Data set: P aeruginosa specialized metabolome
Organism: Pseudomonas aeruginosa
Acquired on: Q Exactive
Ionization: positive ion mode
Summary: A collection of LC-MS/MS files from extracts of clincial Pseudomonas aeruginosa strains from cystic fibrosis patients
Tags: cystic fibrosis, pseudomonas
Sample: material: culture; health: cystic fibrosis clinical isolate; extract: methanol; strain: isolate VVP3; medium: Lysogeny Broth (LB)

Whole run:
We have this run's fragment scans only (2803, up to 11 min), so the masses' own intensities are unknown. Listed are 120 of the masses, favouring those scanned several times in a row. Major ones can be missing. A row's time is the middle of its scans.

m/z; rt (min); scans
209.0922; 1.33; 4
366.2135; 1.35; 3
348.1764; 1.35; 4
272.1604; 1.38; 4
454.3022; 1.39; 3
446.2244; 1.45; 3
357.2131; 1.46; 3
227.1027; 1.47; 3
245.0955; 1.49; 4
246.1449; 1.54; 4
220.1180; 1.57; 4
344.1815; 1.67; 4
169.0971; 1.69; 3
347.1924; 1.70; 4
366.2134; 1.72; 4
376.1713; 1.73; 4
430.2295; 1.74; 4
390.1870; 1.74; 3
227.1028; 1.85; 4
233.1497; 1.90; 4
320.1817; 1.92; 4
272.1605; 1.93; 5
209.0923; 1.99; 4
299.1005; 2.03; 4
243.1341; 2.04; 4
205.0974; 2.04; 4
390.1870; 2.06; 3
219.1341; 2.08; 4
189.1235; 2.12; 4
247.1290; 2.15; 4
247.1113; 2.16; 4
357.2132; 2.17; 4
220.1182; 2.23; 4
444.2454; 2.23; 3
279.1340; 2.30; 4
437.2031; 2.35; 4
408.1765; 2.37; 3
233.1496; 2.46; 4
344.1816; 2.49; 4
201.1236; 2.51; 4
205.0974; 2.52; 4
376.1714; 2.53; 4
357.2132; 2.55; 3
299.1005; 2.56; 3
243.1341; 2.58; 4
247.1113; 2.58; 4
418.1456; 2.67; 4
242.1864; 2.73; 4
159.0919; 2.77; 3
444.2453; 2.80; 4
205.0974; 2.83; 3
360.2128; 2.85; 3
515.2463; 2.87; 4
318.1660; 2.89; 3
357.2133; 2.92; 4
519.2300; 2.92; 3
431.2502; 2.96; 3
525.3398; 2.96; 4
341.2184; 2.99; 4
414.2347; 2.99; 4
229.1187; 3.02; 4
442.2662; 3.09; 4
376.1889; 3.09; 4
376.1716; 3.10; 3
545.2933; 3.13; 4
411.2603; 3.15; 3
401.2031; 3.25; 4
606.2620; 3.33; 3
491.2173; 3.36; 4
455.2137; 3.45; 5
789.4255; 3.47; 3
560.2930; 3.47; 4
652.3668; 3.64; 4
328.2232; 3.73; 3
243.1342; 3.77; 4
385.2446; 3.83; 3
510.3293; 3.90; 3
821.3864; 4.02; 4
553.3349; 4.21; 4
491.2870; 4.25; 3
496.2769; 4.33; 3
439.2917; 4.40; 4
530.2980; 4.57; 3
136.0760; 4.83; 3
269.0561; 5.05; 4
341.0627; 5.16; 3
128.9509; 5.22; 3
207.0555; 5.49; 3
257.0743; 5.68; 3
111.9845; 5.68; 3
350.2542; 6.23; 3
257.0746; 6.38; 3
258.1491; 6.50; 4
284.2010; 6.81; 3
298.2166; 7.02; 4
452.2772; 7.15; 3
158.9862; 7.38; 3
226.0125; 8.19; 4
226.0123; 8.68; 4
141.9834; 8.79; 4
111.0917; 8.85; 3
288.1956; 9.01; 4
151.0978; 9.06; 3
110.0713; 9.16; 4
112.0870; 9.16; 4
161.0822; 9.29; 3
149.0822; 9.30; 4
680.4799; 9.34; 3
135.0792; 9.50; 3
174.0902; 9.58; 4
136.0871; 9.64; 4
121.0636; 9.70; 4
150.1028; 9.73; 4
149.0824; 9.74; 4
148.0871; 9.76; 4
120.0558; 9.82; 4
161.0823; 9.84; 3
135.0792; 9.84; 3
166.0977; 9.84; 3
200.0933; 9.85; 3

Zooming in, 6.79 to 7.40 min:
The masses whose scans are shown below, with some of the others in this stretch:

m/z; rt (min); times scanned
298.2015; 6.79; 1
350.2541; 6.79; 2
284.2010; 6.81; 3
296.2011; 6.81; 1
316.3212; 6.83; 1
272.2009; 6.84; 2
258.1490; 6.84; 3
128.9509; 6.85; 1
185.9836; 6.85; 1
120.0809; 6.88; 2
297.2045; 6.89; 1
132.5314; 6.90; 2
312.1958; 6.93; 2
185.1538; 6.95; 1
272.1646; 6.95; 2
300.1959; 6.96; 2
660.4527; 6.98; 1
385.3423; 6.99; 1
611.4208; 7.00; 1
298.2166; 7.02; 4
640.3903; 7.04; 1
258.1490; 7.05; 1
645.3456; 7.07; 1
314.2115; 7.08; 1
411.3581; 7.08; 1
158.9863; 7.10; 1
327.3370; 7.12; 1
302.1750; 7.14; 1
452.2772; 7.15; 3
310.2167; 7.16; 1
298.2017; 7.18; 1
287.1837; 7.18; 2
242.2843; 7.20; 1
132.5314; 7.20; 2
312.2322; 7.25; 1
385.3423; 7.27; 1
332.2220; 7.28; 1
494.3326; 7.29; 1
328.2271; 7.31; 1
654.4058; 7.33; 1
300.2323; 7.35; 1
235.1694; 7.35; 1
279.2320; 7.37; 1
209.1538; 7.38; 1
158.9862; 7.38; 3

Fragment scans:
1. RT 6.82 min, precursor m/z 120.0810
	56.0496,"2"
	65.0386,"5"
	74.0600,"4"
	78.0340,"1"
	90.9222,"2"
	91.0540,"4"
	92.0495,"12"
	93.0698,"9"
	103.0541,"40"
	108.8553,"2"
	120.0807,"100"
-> The ion is C8H10N+. Possibly formed in the source.

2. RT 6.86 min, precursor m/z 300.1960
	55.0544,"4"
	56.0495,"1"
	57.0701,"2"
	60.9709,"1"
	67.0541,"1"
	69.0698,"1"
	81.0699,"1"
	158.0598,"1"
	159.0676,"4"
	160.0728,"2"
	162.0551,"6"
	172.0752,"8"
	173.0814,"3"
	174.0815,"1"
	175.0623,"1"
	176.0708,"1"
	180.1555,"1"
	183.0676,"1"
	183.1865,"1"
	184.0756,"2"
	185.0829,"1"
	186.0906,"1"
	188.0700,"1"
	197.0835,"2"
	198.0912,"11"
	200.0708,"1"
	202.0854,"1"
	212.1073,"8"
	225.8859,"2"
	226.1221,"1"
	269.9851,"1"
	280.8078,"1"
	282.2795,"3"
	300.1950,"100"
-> Likely formula C19H25NO2 ([M+H]+, ion C19H26NO2+). Class: Quinolines and derivatives.
Ranked candidates for C19H25NO2 [M+H]+:
1-hydroxy-3-methyl-2-[(E)-non-2-enyl]quinolin-4-one, CCCCCCC=CCc1c(C)c(=O)c2ccccc2n1O (21%)
CCCCCCCCC=Cc1cc(=O)c2ccccc2n1O (in silico) (3%)
not listed (76%)

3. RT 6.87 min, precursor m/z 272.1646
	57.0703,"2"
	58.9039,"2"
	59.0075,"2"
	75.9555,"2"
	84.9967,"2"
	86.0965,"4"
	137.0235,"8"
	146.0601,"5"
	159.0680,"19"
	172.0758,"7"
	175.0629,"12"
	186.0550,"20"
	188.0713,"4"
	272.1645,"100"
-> The ion is C17H22NO2+.
Ranked candidates for C17H21NO2 [M+H]+:
2-heptyl-4-oxo-1H-quinoline-3-carbaldehyde, CCCCCCCc1[nH]c2ccccc2c(=O)c1C=O (19%)
CCCCCCC=Cc1cc(=O)c2ccccc2n1O (in silico) (12%)
not listed (69%)

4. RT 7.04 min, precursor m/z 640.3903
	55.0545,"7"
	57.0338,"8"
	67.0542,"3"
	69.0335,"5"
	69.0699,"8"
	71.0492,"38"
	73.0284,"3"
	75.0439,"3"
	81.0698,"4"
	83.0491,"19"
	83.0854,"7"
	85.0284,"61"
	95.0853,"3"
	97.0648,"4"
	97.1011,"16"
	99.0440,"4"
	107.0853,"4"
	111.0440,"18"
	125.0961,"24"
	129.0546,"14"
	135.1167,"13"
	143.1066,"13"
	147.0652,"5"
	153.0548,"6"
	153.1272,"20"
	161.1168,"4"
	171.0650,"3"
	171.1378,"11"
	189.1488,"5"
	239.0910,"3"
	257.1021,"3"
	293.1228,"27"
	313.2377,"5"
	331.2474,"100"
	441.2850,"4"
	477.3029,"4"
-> Peaks explained: 331.2474 C18H35O5+, 293.1228 C12H21O8+, 153.1272 C10H17O+, 125.0961 C8H13O+, 85.0284 C4H5O2+, 71.0492 C4H7O+. Likely formula C30H54O13 ([M+NH4]+, ion C30H58NO13+).
Ranked candidates for C30H54O13 [M+NH4]+:
CCCCCCCC(CC(=O)OC(CCCCC)CC(=O)O)OC1OC(C)C(O)C(O)C1OC1OC(C)C(O)C(O)C1O (10%)
CCCCCCCC(CC(=O)O)OC(=O)CC(CCCCC)OC1OC(C)C(O)C(O)C1OC1OC(C)C(O)C(O)C1O (6%)
not listed (84%)

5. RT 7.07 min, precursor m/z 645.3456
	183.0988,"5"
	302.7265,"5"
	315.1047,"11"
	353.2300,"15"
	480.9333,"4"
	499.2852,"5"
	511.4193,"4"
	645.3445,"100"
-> Appears at about the same time as scan 4, and the two masses fit one molecule, C30H54O13, as [M+NH4]+ there and [M+Na]+ here. So this ion is probably C30H54NaO13+.
Ranked candidates for C30H54O13 [M+Na]+:
CCCCCCCC(CC(=O)O)OC(=O)CC(CCCCC)OC1OC(C)C(O)C(O)C1OC1OC(C)C(O)C(O)C1O (25%)
CCCCCCCC(CC(=O)OC(CCCCC)CC(=O)O)OC1OC(C)C(O)C(O)C1OC1OC(C)C(O)C(O)C1O (12%)
not listed (63%)

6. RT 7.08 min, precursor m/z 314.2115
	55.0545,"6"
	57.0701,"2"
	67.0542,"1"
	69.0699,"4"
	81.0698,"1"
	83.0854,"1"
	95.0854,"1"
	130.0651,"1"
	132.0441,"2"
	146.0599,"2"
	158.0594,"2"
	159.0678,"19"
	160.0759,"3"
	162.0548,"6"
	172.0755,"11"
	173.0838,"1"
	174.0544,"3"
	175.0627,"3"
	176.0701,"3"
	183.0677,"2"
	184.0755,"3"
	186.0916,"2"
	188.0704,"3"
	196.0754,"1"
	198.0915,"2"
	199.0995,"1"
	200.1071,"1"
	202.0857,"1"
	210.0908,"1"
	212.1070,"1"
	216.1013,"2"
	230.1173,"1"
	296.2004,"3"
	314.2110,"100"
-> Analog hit: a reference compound | CCCCCC=CCc1c(C)c(O)c2ccccc2[n+]1[O-] | [M+H]+ | delta +28.0313 | +C2H4. Formula C20H27NO2, [M+H]+. Treat the relationship as a lead only.

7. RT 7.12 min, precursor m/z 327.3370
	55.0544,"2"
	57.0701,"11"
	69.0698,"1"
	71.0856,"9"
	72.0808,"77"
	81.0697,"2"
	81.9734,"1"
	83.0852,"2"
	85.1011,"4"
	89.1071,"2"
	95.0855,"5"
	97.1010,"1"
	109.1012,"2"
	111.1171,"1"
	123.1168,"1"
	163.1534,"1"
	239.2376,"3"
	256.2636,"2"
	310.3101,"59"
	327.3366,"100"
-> Neutral losses: H3N (ammonia) to 310.3101. Putatively palmitoylputrescine (C20H42N2O, [M+H]+): C(=O)(CCCCCCCCCCCCCCC)NCCCCN Branching and double-bond position are not determined by this spectrum. Class: Fatty Acyls.

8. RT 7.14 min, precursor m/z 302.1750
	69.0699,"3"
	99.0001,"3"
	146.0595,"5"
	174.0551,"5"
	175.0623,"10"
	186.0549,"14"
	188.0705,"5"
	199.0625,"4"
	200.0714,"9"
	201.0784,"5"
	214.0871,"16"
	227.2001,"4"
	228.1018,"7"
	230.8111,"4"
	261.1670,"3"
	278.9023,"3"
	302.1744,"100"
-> Tentative composition C18H24NO3+.

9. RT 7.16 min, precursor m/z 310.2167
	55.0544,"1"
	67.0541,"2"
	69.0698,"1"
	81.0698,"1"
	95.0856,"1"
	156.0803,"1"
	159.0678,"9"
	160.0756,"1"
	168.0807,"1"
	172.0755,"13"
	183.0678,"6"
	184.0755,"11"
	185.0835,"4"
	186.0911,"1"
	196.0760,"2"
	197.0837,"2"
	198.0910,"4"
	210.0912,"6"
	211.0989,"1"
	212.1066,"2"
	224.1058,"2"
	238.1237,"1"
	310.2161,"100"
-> Assigned product ions: 210.0912 C14H12NO+, 184.0755 C12H10NO+, 172.0755 C11H10NO+. C21H28NO+ fits the precursor's mass; [M+H]+ of C21H27NO. Structure not assigned.

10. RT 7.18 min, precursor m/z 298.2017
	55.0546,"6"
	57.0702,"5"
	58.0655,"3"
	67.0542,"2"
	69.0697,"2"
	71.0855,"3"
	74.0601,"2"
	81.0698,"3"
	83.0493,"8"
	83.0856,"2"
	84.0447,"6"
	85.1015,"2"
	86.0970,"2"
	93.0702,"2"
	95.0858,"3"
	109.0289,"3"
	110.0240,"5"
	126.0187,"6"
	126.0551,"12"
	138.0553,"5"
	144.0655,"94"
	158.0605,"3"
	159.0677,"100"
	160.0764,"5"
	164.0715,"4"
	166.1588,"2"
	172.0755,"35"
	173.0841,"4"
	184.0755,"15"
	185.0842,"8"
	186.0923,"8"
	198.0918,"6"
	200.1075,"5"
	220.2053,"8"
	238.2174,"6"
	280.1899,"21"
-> Fragment formulas: 280.1899 C16H26NO3+, 144.0655 C6H10NO3+. Tentative composition C16H28NO4+.
Ranked candidates for C16H27NO4 [M+H]+:
CCCCCCCCCC(O)=C1C(=O)NC(CCO)C1=O (21%)
3-oxo-C12 homoserine lactone, CCCCCCCCCC(=O)CC(=O)NC1CCOC1=O (7%)
not listed (72%)

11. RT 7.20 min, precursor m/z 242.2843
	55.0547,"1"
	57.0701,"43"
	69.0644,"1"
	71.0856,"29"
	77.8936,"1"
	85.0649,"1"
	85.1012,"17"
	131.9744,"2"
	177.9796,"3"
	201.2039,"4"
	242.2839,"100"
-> Fragment formulas: 85.1012 C6H13+, 71.0856 C5H11+, 57.0701 C4H9+. The ion is C16H36N+. Class: Organonitrogen compounds.

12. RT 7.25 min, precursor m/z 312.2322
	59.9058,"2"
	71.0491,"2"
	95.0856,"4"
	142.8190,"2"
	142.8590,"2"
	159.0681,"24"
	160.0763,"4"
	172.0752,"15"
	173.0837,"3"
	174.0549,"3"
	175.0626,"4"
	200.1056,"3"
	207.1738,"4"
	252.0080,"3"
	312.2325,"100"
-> Likely formula C21H29NO ([M+H]+, ion C21H30NO+). Class: Quinolines and derivatives.
Ranked candidates for C21H29NO [M+H]+:
2-(3'-(2'-hexylcyclopropyl)propyl)-4-hydroxyquinoline, CCCCCCC1CC1CCCc1cc(=O)c2ccccc2[nH]1 (12%)
CCCCC=CCCCCCCc1cc(=O)c2ccccc2[nH]1 (in silico) (8%)
not listed (80%)

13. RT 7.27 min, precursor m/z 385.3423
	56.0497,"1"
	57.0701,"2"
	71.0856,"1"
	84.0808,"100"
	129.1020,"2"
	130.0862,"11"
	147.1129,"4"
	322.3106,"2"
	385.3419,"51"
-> Likely formula C22H44N2O3 ([M+H]+, ion C22H45N2O3+). Class: Carboxylic acids and derivatives.
Ranked candidates for C22H44N2O3 [M+H]+:
2-amino-6-(hexadecanoylamino)hexanoic acid, CCCCCCCCCCCCCCCC(=O)NCCCCC(N)C(=O)O (18%)
Lys-C16:0, CCCCCCCCCCCCCCCC(=O)NC(CCCCN)C(=O)O (12%)
not listed (70%)

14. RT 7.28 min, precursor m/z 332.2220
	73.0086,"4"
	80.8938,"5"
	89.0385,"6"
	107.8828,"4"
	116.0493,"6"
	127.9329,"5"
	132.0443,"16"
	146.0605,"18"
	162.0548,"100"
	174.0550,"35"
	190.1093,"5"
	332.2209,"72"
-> Tentative composition C20H30NO3+.

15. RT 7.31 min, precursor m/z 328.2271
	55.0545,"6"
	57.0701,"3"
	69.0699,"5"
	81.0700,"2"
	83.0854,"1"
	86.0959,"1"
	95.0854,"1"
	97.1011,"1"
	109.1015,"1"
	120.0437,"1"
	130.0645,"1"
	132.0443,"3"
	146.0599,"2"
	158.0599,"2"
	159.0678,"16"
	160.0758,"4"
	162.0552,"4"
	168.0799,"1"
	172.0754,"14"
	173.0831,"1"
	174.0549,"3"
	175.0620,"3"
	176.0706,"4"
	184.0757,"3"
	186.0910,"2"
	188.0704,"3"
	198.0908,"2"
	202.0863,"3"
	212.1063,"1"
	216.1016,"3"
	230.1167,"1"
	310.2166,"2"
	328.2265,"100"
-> Fragment formulas: 172.0754 C11H10NO+, 55.0545 C4H7+. Likely formula C21H29NO2 ([M+H]+, ion C21H30NO2+). Class: Quinolines and derivatives.
Ranked candidates for C21H29NO2 [M+H]+:
CCCCCCCCCCC=Cc1cc(=O)c2ccccc2n1O (in silico) (6%)
1-hydroxy-3-methyl-2-[(E)-undec-2-enyl]quinolin-4-one, CCCCCCCCC=CCc1c(C)c(=O)c2ccccc2n1O (5%)
not listed (89%)

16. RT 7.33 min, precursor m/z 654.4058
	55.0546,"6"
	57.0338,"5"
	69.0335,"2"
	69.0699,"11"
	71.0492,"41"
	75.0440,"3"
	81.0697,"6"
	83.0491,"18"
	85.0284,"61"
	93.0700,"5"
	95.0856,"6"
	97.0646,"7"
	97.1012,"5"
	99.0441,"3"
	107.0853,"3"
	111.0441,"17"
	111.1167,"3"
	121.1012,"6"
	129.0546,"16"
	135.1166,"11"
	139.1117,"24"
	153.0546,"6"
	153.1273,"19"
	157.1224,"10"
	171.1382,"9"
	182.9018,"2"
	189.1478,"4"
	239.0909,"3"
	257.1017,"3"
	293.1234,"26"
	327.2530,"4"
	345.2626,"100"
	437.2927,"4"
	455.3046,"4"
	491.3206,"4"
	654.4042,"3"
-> Fragment formulas: 345.2626 C19H37O5+, 293.1234 C12H21O8+, 85.0284 C4H5O2+, 71.0492 C4H7O+. Likely formula C31H56O13 ([M+NH4]+, ion C31H60NO13+). Class: Fatty Acyls.

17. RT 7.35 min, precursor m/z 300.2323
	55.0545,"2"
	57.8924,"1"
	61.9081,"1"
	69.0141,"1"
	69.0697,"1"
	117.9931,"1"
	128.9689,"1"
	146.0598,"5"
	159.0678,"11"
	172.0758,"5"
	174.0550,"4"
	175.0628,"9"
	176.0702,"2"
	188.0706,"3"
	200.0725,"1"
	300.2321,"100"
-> Tentative composition C20H30NO+.

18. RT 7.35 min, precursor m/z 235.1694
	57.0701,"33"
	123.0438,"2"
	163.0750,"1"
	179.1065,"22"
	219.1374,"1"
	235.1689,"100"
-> The ion is C15H23O2+.

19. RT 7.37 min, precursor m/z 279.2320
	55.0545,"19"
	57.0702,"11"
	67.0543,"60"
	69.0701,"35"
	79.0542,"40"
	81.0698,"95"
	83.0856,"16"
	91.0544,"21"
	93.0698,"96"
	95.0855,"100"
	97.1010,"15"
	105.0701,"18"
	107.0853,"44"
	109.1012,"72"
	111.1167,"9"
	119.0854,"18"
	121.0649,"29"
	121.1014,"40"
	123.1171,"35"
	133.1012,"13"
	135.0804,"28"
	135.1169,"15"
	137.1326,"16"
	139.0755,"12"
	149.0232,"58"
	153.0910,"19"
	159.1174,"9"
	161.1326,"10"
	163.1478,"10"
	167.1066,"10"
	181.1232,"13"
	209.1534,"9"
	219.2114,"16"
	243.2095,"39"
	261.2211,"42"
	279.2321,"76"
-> The ion is C18H31O2+. Class: Fatty Acyls.

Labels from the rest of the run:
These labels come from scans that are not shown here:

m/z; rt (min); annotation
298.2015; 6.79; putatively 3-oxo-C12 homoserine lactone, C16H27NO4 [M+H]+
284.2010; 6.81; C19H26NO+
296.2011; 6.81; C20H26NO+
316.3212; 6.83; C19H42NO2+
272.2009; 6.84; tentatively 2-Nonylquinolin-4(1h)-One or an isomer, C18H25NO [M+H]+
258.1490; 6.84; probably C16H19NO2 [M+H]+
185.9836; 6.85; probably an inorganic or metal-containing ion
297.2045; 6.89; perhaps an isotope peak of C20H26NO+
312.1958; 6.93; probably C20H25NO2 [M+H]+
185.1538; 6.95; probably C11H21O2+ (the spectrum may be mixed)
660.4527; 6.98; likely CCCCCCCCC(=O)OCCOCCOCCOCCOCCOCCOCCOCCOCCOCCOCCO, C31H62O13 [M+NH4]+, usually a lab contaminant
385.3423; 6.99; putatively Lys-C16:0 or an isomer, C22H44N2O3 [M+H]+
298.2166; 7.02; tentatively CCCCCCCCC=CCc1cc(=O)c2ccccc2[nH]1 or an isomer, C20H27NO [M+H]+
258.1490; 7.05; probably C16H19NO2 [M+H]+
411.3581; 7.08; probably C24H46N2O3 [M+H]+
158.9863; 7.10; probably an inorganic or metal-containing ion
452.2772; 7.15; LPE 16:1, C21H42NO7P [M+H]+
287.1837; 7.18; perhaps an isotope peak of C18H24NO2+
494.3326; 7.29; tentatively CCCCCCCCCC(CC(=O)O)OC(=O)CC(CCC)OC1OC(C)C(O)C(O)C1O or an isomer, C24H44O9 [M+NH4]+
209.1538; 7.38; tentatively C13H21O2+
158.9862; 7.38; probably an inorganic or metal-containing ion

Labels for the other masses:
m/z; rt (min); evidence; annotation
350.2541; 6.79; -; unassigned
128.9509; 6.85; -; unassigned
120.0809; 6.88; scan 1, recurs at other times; C8H10N+ (perhaps background, or a peak's tail)
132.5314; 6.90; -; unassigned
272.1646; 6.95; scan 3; C17H22NO2+
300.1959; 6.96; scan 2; probably C19H25NO2 [M+H]+
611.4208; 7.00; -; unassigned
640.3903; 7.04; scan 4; probably C30H54O13 [M+NH4]+
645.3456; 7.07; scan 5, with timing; probably [M+Na]+ of the molecule that gives 640.3903 (C30H54O13)
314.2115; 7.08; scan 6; probably C20H27NO2 [M+H]+
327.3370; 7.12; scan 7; putatively palmitoylputrescine or an isomer, C20H42N2O [M+H]+
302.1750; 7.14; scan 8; tentatively C18H24NO3+
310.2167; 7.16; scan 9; probably C21H27NO [M+H]+
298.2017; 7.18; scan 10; tentatively C16H28NO4+
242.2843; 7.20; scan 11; C16H36N+
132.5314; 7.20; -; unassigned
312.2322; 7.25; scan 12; probably C21H29NO [M+H]+
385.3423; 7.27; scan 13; probably C22H44N2O3 [M+H]+
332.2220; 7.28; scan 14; tentatively C20H30NO3+
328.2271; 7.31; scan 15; probably C21H29NO2 [M+H]+
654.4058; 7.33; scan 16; probably C31H56O13 [M+NH4]+
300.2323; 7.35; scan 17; tentatively C20H30NO+
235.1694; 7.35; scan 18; C15H23O2+
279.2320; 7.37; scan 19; C18H31O2+

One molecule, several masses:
- At 7.04 min, 2 masses probably come from one molecule, C30H54O13: 640.3903 [M+NH4]+ and 645.3456 [M+Na]+.